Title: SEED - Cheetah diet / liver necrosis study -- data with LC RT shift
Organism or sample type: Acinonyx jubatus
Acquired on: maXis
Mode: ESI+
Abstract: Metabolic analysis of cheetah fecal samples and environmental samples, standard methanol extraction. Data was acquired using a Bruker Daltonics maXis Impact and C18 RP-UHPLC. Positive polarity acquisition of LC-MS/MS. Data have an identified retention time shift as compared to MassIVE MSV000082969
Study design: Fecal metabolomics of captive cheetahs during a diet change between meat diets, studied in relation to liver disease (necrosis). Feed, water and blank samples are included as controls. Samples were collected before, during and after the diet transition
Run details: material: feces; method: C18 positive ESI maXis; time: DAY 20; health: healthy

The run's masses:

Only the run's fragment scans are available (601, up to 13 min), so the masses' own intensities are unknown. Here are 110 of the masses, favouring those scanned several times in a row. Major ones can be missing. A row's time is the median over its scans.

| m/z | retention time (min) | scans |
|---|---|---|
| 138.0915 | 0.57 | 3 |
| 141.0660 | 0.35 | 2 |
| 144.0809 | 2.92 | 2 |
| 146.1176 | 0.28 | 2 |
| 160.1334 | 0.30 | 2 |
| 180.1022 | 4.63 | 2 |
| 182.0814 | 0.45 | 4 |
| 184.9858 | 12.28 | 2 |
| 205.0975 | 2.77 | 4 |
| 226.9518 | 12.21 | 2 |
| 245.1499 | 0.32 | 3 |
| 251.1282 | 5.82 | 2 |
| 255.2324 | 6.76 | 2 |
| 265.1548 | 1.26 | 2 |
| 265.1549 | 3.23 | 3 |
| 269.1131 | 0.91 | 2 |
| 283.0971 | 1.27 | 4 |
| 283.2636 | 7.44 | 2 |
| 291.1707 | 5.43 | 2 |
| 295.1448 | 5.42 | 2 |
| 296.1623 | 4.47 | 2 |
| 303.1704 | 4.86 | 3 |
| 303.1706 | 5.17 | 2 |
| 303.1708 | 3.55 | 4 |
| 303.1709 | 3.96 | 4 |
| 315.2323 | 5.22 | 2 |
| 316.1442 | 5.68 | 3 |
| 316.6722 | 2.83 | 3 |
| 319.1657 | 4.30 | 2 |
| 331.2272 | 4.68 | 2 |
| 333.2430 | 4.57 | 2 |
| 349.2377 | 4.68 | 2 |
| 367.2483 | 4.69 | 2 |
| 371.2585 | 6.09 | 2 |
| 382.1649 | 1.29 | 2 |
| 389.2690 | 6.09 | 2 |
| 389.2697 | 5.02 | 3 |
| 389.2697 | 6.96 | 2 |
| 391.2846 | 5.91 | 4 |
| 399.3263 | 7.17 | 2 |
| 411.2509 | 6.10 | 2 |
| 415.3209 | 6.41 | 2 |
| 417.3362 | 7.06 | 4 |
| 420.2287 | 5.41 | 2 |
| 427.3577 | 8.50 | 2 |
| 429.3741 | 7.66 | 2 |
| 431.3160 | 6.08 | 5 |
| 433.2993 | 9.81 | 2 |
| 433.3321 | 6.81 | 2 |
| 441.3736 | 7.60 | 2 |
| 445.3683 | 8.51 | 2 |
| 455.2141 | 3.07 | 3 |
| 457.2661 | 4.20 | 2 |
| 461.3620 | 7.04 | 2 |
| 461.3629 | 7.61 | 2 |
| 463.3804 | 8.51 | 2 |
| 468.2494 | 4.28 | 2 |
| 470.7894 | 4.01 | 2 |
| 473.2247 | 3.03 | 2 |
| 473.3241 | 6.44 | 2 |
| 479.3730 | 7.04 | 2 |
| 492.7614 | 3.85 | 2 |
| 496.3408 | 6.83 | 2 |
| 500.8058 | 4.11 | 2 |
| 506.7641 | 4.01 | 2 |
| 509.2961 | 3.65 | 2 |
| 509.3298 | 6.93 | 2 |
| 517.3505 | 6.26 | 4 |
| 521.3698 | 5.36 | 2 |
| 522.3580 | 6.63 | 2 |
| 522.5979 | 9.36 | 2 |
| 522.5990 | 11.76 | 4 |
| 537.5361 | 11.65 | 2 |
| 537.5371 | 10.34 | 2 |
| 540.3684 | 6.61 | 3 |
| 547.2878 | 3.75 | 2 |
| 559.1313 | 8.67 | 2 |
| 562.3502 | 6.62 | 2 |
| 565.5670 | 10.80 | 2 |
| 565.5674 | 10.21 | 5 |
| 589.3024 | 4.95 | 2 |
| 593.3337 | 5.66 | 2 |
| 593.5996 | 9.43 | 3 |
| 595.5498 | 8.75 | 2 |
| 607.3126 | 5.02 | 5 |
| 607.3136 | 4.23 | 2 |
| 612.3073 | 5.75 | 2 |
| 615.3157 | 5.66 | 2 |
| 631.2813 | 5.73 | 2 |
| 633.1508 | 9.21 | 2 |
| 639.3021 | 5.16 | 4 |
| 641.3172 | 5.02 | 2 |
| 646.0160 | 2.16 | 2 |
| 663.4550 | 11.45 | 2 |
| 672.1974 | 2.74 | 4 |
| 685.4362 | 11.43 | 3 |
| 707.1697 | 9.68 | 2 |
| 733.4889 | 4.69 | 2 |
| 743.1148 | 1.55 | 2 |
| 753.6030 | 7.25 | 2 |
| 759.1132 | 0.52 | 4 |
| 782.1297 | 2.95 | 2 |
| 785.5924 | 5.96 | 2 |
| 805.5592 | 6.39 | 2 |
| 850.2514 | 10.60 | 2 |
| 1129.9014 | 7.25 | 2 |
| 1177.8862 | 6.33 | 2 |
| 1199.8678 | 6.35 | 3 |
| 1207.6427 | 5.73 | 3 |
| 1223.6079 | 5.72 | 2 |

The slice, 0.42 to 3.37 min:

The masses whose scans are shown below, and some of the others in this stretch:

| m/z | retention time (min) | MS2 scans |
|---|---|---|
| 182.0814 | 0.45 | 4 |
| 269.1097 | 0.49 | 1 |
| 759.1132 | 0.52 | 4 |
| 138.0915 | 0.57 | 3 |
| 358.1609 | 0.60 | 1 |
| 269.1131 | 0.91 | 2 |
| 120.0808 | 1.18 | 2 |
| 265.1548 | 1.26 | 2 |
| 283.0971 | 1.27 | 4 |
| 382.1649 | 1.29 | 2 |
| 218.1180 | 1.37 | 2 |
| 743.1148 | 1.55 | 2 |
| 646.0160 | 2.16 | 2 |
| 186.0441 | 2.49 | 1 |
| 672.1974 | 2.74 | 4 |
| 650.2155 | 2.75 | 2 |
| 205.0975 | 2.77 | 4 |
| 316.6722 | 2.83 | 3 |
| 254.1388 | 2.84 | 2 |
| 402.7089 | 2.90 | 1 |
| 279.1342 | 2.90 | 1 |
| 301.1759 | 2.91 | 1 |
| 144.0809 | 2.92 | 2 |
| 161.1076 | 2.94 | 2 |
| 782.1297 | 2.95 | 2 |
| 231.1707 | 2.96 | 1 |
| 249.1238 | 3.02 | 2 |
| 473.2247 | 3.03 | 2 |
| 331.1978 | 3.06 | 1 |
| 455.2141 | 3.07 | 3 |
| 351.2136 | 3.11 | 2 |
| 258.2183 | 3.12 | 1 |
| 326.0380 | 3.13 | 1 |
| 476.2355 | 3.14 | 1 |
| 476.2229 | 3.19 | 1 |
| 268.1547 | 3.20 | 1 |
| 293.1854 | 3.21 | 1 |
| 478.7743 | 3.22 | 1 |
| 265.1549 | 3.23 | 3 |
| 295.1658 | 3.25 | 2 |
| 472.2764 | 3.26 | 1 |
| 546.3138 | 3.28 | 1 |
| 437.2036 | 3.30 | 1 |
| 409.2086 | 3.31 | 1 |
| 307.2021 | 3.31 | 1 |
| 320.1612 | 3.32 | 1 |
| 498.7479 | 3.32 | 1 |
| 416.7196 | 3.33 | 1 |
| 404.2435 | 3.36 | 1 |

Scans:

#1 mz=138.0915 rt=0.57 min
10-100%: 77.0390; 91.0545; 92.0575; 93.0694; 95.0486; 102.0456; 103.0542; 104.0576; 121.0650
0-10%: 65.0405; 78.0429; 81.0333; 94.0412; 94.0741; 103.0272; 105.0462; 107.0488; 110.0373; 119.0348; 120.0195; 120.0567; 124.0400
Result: Level 3: C8H11NO | [M+H]+ | Tyramine or isomer | NCCc1ccc(O)cc1. (Benzenoids > Benzene and substituted derivatives).
Assigned peaks:
- 77.0390 = C6H5+
- 91.0545 = C7H7+
- 93.0694 = C7H9+
- 95.0486 = C6H7O+
- 103.0542 = C8H7+
- 121.0650 = C8H9O+

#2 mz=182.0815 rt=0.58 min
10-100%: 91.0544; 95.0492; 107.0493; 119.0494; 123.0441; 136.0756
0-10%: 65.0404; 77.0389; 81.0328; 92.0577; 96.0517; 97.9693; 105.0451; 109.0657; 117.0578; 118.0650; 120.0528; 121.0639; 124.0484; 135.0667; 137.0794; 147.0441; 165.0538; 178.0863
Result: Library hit: Tyrosine; C9H11NO3; [M+H]+; NC(Cc1ccc(O)cc1)C(=O)O.
Assigned peaks:
- 77.0389 = C6H5+ phenyl
- 91.0544 = C7H7+ benzyl/tropylium
- 95.0492 = C6H7O+
- 107.0493 = C7H7O+ hydroxybenzyl
- 109.0657 = C7H9O+
- 118.0650 = C8H8N+
- 119.0494 = C8H7O+
- 121.0639 = C8H9O+
- 123.0441 = C7H7O2+
- 136.0756 = C8H10NO+ tyrosine immonium
- 147.0441 = C9H7O2+
- 165.0538 = C9H9O3+

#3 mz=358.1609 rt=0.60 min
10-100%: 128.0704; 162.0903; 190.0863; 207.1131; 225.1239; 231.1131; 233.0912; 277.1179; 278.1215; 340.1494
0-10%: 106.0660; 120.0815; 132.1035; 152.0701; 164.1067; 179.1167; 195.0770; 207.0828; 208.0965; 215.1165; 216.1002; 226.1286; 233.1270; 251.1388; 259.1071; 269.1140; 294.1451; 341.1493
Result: Likely formula C15H23N3O7 ([M+H]+, ion C15H24N3O7+). Confidence 0.76. Class: Carboxylic acids and derivatives.
Assigned peaks:
- 106.0660 = C7H8N+
- 120.0815 = C8H10N+
- 128.0704 = C6H10NO2+
- 152.0701 = C8H10NO2+
- 164.1067 = C10H14NO+
- 190.0863 = C11H12NO2+
- 195.0770 = C9H11N2O3+
- 207.1131 = C11H15N2O2+
- 208.0965 = C11H14NO3+
- 225.1239 = C11H17N2O3+
- 231.1131 = C13H15N2O2+
- 251.1388 = C13H19N2O3+
- 259.1071 = C14H15N2O3+
- 269.1140 = C12H17N2O5+
- 277.1179 = C14H17N2O4+
- 294.1451 = C14H20N3O4+
- 340.1494 = C15H22N3O6+

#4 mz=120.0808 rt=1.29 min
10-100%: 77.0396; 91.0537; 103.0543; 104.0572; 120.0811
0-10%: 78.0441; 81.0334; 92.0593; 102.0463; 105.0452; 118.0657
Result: Composition C8H10N+; not identified further. Confidence 1.00.
Assigned peaks:
- 77.0396 = C6H5+
- 91.0537 = C7H7+
- 103.0543 = C8H7+
- 120.0811 = precursor

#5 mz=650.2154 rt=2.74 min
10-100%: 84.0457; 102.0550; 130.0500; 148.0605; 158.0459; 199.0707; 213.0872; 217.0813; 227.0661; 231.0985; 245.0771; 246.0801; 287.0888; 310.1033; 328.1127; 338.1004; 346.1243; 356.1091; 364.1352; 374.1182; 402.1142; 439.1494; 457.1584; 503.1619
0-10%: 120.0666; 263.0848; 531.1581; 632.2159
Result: Likely formula C24H35N5O16 ([M+H]+, ion C24H36N5O16+). Confidence 0.95.
Ranked candidates for C24H35N5O16 [M+H]+:
- 0.19 CC(=O)NC(CC(=O)O)C(=O)NC(CCC(=O)O)C(=O)NC(CC(=O)O)C(=O)NC(CCC(=O)O)C(=O)NC(C(=O)O)C(C)O (in silico)
- 0.81 not listed
Assigned peaks:
- 102.0550 = C4H8NO2+
- 120.0666 = C4H10NO3+
- 130.0500 = C5H8NO3+
- 148.0605 = C5H10NO4+
- 199.0707 = C8H11N2O4+
- 213.0872 = C9H13N2O4+
- 217.0813 = C8H13N2O5+
- 227.0661 = C9H11N2O5+
- 231.0985 = C9H15N2O5+
- 245.0771 = C9H13N2O6+
- 263.0848 = C21H11+
- 310.1033 = C13H16N3O6+
- 346.1243 = C13H20N3O8+
- 356.1091 = C14H18N3O8+
- 364.1352 = C13H22N3O9+
- 402.1142 = C15H20N3O10+
- 439.1494 = C23H23N2O7+
- 531.1581 = C20H27N4O13+

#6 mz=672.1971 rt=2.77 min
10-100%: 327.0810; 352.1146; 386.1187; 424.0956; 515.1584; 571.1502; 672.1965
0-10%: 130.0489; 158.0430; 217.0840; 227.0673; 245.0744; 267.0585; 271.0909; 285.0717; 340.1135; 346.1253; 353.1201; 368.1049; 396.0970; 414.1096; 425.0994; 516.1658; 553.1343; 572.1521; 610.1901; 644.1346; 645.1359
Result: Appears at about the same time as scan 5, and together they fit one molecule, C24H35N5O16, as [M+H]+ there and [M+Na]+ here. So this ion is probably C24H35N5NaO16+.
Ranked candidates for C24H35N5O16 [M+Na]+:
- 0.22 CC(=O)NC(CC(=O)O)C(=O)NC(CCC(=O)O)C(=O)NC(CC(=O)O)C(=O)NC(CCC(=O)O)C(=O)NC(C(=O)O)C(C)O (in silico)
- 0.78 not listed
Assigned peaks:
- 217.0840 = C11H14NaO3+
- 245.0744 = C7H14N2NaO6+
- 267.0585 = C9H12N2NaO6+
- 271.0909 = C9H16N2NaO6+
- 285.0717 = C11H13N2O7+
- 327.0810 = C11H16N2NaO8+
- 340.1135 = C14H18N3O7+
- 396.0970 = C9H19N5NaO11+
- 672.1965 = precursor

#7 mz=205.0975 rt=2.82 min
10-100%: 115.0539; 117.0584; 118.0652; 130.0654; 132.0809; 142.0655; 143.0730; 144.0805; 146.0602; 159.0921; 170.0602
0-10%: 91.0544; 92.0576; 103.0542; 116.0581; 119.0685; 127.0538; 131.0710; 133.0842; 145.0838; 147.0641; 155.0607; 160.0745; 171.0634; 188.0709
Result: Putatively Tryptophan (C11H12N2O2, [M+H]+): NC(Cc1c[nH]c2ccccc12)C(=O)O. (Organoheterocyclic compounds > Indoles and derivatives).
Assigned peaks:
- 91.0544 = C7H7+
- 115.0539 = C9H7+
- 117.0584 = C8H7N+•
- 118.0652 = C8H8N+
- 127.0538 = C10H7+
- 130.0654 = C9H8N+ indolylmethyl (quinolinium)
- 132.0809 = C9H10N+
- 142.0655 = C10H8N+
- 143.0730 = C10H9N+•
- 144.0805 = C10H10N+
- 146.0602 = C9H8NO+
- 159.0921 = C10H11N2+ tryptophan immonium
- 170.0602 = C11H8NO+
- 188.0709 = C11H10NO2+

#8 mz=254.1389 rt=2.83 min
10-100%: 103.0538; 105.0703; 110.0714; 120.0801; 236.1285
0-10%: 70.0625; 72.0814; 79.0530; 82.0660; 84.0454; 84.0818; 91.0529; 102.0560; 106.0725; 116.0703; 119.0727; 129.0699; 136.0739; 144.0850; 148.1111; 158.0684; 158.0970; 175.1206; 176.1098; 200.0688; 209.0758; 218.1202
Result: Likely formula C13H19NO4 ([M+H]+, ion C13H20NO4+). Confidence 0.90. Class: Benzene and substituted derivatives.
Assigned peaks:
- 72.0814 = C4H10N+
- 82.0660 = C5H8N+
- 84.0454 = C4H6NO+
- 84.0818 = C5H10N+
- 102.0560 = C4H8NO2+
- 103.0538 = C8H7+
- 105.0703 = C8H9+
- 116.0703 = C5H10NO2+
- 120.0801 = C8H10N+
- 158.0970 = C11H12N+
- 236.1285 = C13H18NO3+

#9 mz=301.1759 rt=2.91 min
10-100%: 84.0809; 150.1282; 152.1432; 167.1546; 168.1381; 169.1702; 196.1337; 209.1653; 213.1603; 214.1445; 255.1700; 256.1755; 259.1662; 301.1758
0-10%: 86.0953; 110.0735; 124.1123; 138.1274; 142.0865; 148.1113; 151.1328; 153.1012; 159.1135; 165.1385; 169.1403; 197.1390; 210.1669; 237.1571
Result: Likely formula C14H24N2O5 ([M+H]+, ion C14H25N2O5+). Confidence 0.94. Class: Carboxylic acids and derivatives.
Assigned peaks:
- 84.0809 = C5H10N+
- 124.1123 = C8H14N+
- 138.1274 = C9H16N+
- 150.1282 = C10H16N+
- 152.1432 = C10H18N+
- 165.1385 = C10H17N2+
- 167.1546 = C10H19N2+
- 168.1381 = C10H18NO+
- 169.1702 = C10H21N2+
- 196.1337 = C11H18NO2+
- 209.1653 = C12H21N2O+
- 213.1603 = C11H21N2O2+
- 214.1445 = C11H20NO3+
- 255.1700 = C13H23N2O3+
- 259.1662 = C12H23N2O4+
- 301.1758 = precursor

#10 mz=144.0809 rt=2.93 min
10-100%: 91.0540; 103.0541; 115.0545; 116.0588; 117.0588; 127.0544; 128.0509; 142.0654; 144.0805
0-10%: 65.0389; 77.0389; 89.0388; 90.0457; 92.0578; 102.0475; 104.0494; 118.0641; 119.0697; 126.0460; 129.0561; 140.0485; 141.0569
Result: Composition C10H10N+; not identified further. Confidence 1.00. Class: Indoles and derivatives.
Assigned peaks:
- 77.0389 = C6H5+
- 89.0388 = C7H5+
- 91.0540 = C7H7+
- 103.0541 = C8H7+
- 115.0545 = C9H7+
- 127.0544 = C10H7+
- 144.0805 = precursor

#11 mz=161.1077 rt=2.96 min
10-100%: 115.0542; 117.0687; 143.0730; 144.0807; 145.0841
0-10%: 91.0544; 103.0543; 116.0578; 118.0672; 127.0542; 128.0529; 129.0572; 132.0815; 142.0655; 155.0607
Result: Likely Tryptamine, NCCc1c[nH]c2ccccc12 (C10H12N2, [M+H]+). Confidence 0.83. Class: Indoles and derivatives.
Ranked candidates for C10H12N2 [M+H]+:
- 0.83 Tryptamine, NCCc1c[nH]c2ccccc12
- 0.17 not listed
Assigned peaks:
- 91.0544 = C7H7+
- 103.0543 = C8H7+
- 115.0542 = C9H7+
- 143.0730 = C10H9N+•
- 144.0807 = C10H10N+

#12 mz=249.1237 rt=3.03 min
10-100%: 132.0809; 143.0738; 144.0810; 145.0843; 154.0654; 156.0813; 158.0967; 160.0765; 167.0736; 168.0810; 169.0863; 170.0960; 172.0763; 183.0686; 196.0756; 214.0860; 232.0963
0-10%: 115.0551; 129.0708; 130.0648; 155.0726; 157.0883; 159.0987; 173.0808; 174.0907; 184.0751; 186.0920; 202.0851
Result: Likely formula C13H16N2O3 ([M+H]+, ion C13H17N2O3+). Confidence 0.82.
Ranked candidates for C13H16N2O3 [M+H]+:
- 0.26 2-amino-3-[2-(2-hydroxyethyl)-1H-indol-3-yl]propanoic acid, NC(Cc1c(CCO)[nH]c2ccccc12)C(=O)O
- 0.06 NC(CC12COCC1Nc1ccccc12)C(=O)O
- 0.04 NC(CC12CCOC1Nc1ccccc12)C(=O)O
- 0.04 NC(CC12OCCC1Nc1ccccc12)C(=O)O
- 0.60 not listed
Assigned peaks:
- 129.0708 = C10H9+
- 130.0648 = C9H8N+
- 132.0809 = C9H10N+
- 143.0738 = C10H9N+•
- 144.0810 = C10H10N+
- 154.0654 = C11H8N+
- 156.0813 = C11H10N+
- 158.0967 = C11H12N+
- 160.0765 = C10H10NO+
- 167.0736 = C12H9N+•
- 168.0810 = C12H10N+
- 170.0960 = C12H12N+
- 172.0763 = C11H10NO+
- 174.0907 = C11H12NO+
- 183.0686 = C12H9NO+•
- 184.0751 = C12H10NO+
- 186.0920 = C12H12NO+
- 196.0756 = C13H10NO+
- 214.0860 = C13H12NO2+
- 232.0963 = C13H14NO3+

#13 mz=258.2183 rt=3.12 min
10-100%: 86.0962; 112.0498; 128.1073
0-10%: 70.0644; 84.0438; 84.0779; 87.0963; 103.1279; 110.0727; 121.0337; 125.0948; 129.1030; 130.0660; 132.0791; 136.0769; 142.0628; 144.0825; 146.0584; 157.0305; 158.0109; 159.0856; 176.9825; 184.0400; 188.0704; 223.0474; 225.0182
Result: Likely formula C13H27N3O2 ([M+H]+, ion C13H28N3O2+). Confidence 0.82. Class: Carboxylic acids and derivatives. This scan alone may not settle the call.
Ranked candidates for C13H27N3O2 [M+H]+:
- 0.08 CC(=O)NC(CC(C)C)C(=O)NCCCCCN (in silico)
- 0.06 CCC(C)C(NC(C)=O)C(=O)NCCCCCN (in silico)
- 0.86 not listed
Assigned peaks:
- 70.0644 = C4H8N+
- 84.0438 = C4H6NO+
- 86.0962 = C5H12N+
- 112.0498 = C4H6N3O+
- 128.1073 = C7H14NO+
- 129.1030 = C6H13N2O+
- 130.0660 = C9H8N+

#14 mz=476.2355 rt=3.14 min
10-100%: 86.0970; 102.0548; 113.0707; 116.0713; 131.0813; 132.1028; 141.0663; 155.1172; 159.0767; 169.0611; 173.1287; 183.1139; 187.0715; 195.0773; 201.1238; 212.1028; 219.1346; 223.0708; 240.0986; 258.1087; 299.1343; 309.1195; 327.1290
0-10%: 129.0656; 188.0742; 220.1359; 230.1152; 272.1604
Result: Likely formula C19H33N5O9 ([M+H]+, ion C19H34N5O9+). Confidence 0.99. Class: Carboxylic acids and derivatives.
Assigned peaks:
- 86.0970 = C5H12N+
- 102.0548 = C4H8NO2+
- 113.0707 = C5H9N2O+
- 116.0713 = C5H10NO2+
- 129.0656 = C5H9N2O2+
- 131.0813 = C5H11N2O2+
- 132.1028 = C6H14NO2+
- 141.0663 = C6H9N2O2+
- 155.1172 = C8H15N2O+
- 159.0767 = C6H11N2O3+
- 169.0611 = C7H9N2O3+
- 173.1287 = C8H17N2O2+
- 183.1139 = C9H15N2O2+
- 187.0715 = C7H11N2O4+
- 195.0773 = C9H11N2O3+
- 201.1238 = C9H17N2O3+
- 212.1028 = C9H14N3O3+
- 219.1346 = C9H19N2O4+
- 223.0708 = C10H11N2O4+
- 240.0986 = C10H14N3O4+
- 258.1087 = C10H16N3O5+
- 272.1604 = C12H22N3O4+
- 309.1195 = C12H21O9+
- 327.1290 = C13H19N4O6+

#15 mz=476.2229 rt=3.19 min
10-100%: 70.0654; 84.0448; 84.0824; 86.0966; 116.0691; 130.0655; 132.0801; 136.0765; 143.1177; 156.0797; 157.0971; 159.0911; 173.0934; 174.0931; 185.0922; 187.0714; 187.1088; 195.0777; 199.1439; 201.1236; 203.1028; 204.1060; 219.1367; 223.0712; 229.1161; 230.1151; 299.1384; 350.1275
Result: Low-mass fragments fit 157.0971 C7H13N2O2+, 143.1177 C7H15N2O+, 130.0655 C9H8N+, 86.0966 C5H12N+, 84.0448 C4H6NO+, 70.0654 C4H8N+. Commonly read as 130.0655 (indole methylene), 86.0966 (leucine or isoleucine immonium), 84.0448 (glutamate or glutamine fragment), though other structures fit.

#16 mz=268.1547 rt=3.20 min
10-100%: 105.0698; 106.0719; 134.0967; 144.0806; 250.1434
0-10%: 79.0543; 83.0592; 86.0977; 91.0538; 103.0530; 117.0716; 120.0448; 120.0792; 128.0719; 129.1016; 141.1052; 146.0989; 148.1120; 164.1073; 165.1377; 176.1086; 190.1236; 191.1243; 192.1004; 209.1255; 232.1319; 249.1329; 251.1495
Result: Likely formula C14H21NO4 ([M+H]+, ion C14H22NO4+). Confidence 0.91.
Ranked candidates for C14H21NO4 [M+H]+:
- 0.11 CC1OC(O)C(NCCc2ccccc2)C(O)C1O (in silico)
- 0.05 2-methyl-6-(2-phenylethylamino)oxane-3,4,5-triol, CC1OC(NCCc2ccccc2)C(O)C(O)C1O
- 0.84 not listed
Assigned peaks:
- 91.0538 = C7H7+
- 105.0698 = C8H9+
- 134.0967 = C9H12N+
- 144.0806 = C10H10N+
- 190.1236 = C12H16NO+
- 250.1434 = C14H20NO3+

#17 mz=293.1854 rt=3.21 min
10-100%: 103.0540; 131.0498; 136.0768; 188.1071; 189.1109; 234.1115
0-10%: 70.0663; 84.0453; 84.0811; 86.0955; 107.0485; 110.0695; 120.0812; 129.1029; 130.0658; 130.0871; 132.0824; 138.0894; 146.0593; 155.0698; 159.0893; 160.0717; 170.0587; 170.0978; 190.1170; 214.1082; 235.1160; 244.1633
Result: Likely formula C16H25N2O3 ([M]+, ion C16H25N2O3+). Confidence 0.90.
Ranked candidates:
- 0.22 C[N+](C)(C)CCCC(=O)NC(Cc1ccccc1)C(=O)O as [M]+ (in silico)
- 0.04 CC(C)NCCCC(=O)NC(Cc1ccccc1)C(=O)O as [M+H]+
- 0.74 not listed
Assigned peaks:
- 84.0811 = C5H10N+
- 103.0540 = C8H7+
- 107.0485 = C7H7O+
- 120.0812 = C8H10N+
- 129.1029 = C6H13N2O+
- 130.0871 = C6H12NO2+
- 131.0498 = C9H7O+
- 136.0768 = C8H10NO+
- 146.0593 = C9H8NO+
- 188.1071 = C12H14NO+

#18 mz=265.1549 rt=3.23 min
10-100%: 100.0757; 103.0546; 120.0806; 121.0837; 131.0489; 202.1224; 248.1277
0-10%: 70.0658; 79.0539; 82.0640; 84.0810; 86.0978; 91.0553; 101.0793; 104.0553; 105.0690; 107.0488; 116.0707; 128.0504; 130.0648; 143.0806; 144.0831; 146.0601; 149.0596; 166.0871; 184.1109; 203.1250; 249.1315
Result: Composition C14H21N2O3+; not identified further. Confidence 1.00. Class: Carboxylic acids and derivatives.
Assigned peaks:
- 100.0757 = C5H10NO+
- 103.0546 = C8H7+
- 107.0488 = C7H7O+
- 116.0707 = C5H10NO2+
- 120.0806 = C8H10N+
- 128.0504 = C9H6N+
- 131.0489 = C9H7O+
- 146.0601 = C9H8NO+
- 149.0596 = C9H9O2+
- 166.0871 = C9H12NO2+
- 202.1224 = C13H16NO+
- 248.1277 = C14H18NO3+

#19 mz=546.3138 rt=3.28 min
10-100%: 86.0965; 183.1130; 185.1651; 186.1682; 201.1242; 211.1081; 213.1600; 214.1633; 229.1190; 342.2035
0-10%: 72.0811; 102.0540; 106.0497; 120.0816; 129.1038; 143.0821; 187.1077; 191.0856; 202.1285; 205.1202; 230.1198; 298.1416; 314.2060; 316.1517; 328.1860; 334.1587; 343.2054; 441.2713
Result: Likely formula C24H43N5O9 ([M+H]+, ion C24H44N5O9+). Confidence 0.99.
Assigned peaks:
- 72.0811 = C4H10N+
- 86.0965 = C5H12N+
- 106.0497 = C3H8NO3+
- 120.0816 = C8H10N+
- 183.1130 = C9H15N2O2+
- 185.1651 = C10H21N2O+
- 187.1077 = C8H15N2O3+
- 201.1242 = C9H17N2O3+
- 211.1081 = C10H15N2O3+
- 213.1600 = C11H21N2O2+
- 229.1190 = C10H17N2O4+
- 328.1860 = C15H26N3O5+
- 342.2035 = C16H28N3O5+
- 441.2713 = C21H37N4O6+

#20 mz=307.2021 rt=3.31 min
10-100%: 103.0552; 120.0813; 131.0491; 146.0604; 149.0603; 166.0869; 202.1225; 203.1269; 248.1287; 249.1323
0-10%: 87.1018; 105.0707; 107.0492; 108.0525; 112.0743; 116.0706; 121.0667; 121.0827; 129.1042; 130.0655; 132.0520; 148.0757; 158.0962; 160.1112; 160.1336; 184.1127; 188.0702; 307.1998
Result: Likely formula C17H27N2O3 ([M]+, ion C17H27N2O3+). Confidence 0.89. Class: Carboxylic acids and derivatives.
Ranked candidates for C17H27N2O3 [M]+:
- 0.17 C[N+](C)(C)CCCCC(=O)NC(Cc1ccccc1)C(=O)O (in silico)
- 0.83 not listed
Assigned peaks:
- 103.0552 = C8H7+
- 107.0492 = C7H7O+
- 120.0813 = C8H10N+
- 131.0491 = C9H7O+
- 146.0604 = C9H8NO+
- 149.0603 = C9H9O2+
- 160.1336 = C8H18NO2+
- 166.0869 = C9H12NO2+
- 202.1225 = C13H16NO+
- 248.1287 = C14H18NO3+
- 307.1998 = precursor

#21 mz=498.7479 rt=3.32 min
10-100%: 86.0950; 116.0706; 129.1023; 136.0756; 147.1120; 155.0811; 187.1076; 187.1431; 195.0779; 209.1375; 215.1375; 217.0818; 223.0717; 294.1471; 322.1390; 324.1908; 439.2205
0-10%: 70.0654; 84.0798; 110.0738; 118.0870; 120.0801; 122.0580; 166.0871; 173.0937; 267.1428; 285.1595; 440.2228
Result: Low-mass fragments fit 166.0871 C9H12NO2+, 136.0756 C8H10NO+, 129.1023 C6H13N2O+, 118.0870 C5H12NO2+, 116.0706 C5H10NO2+, 70.0654 C4H8N+. Commonly read as 136.0756 (tyrosine immonium), though other structures fit.

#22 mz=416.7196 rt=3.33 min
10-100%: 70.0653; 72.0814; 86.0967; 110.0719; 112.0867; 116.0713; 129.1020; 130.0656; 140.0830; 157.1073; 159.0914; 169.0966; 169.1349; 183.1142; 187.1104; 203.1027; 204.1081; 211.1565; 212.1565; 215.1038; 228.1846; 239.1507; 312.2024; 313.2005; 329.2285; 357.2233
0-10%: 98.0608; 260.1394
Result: Low-mass fragments fit 159.0914 C10H11N2+, 130.0656 C9H8N+, 129.1020 C6H13N2O+, 116.0713 C5H10NO2+, 112.0867 C5H10N3+, 86.0967 C5H12N+, 72.0814 C4H10N+, 70.0653 C4H8N+. Commonly read as 159.0914 (tryptophan immonium), 130.0656 (indole methylene), 86.0967 (leucine or isoleucine immonium), though other structures fit.

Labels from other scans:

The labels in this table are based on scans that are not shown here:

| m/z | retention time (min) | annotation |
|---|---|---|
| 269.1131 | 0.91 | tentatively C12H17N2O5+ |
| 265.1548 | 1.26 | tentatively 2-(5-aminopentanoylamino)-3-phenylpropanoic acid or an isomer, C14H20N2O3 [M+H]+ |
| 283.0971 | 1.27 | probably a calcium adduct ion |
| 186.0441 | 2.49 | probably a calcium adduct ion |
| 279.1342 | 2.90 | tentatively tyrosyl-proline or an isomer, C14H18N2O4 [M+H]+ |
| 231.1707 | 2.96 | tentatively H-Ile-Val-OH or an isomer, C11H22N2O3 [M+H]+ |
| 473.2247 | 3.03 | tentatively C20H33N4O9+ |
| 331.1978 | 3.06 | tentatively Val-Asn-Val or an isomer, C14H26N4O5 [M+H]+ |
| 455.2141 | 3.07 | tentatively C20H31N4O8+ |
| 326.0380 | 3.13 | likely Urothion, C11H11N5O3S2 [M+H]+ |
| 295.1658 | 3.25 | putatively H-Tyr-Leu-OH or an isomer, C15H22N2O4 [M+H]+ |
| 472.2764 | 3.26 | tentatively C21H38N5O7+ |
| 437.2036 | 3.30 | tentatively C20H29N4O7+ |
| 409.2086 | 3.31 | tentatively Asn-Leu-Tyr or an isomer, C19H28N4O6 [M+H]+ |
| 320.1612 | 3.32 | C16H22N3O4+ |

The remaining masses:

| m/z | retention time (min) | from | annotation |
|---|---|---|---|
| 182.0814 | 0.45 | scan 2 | putatively Tyrosine, C9H11NO3 [M+H]+ |
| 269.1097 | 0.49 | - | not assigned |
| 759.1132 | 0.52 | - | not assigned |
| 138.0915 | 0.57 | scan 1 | tentatively Tyramine or an isomer, C8H11NO [M+H]+ |
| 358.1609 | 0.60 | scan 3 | probably C15H23N3O7 [M+H]+ |
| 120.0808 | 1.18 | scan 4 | C8H10N+ |
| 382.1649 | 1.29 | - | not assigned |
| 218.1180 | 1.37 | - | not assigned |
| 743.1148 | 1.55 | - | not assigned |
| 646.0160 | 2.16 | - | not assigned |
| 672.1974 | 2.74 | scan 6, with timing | probably [M+Na]+ of the molecule that gives 650.2155 (C24H35N5O16) |
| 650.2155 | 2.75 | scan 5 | probably C24H35N5O16 [M+H]+ |
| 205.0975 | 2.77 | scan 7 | putatively Tryptophan, C11H12N2O2 [M+H]+ |
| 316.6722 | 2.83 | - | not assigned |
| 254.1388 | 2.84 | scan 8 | probably C13H19NO4 [M+H]+ |
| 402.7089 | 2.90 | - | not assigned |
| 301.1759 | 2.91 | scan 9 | probably C14H24N2O5 [M+H]+ |
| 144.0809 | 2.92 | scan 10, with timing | probably [M+H-NH3]+ of the molecule that gives 161.1076 (likely Tryptamine) |
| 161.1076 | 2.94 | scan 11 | likely Tryptamine, C10H12N2 [M+H]+ |
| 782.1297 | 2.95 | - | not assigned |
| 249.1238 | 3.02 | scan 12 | probably C13H16N2O3 [M+H]+ |
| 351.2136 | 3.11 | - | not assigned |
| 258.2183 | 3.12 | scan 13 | probably C13H27N3O2 [M+H]+ |
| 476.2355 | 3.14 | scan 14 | probably C19H33N5O9 [M+H]+ |
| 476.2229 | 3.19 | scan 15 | not assigned |
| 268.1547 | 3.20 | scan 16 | probably C14H21NO4 [M+H]+ |
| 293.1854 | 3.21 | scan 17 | probably C16H25N2O3 [M]+ |
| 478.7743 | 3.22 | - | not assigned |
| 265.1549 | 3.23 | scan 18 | C14H21N2O3+ |
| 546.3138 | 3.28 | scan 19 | probably C24H43N5O9 [M+H]+ |
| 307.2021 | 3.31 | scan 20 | probably C17H27N2O3 [M]+ |
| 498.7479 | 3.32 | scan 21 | not assigned |
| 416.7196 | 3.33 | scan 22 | not assigned |
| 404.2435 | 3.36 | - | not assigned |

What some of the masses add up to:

- At 2.75 min, 2 masses probably come from one molecule, C24H35N5O16: 650.2155 [M+H]+ and 672.1974 [M+Na]+.
- At 2.94 min, 2 masses probably come from one molecule, likely Tryptamine (C10H12N2): 161.1076 [M+H]+ and 144.0809 [M+H-NH3]+.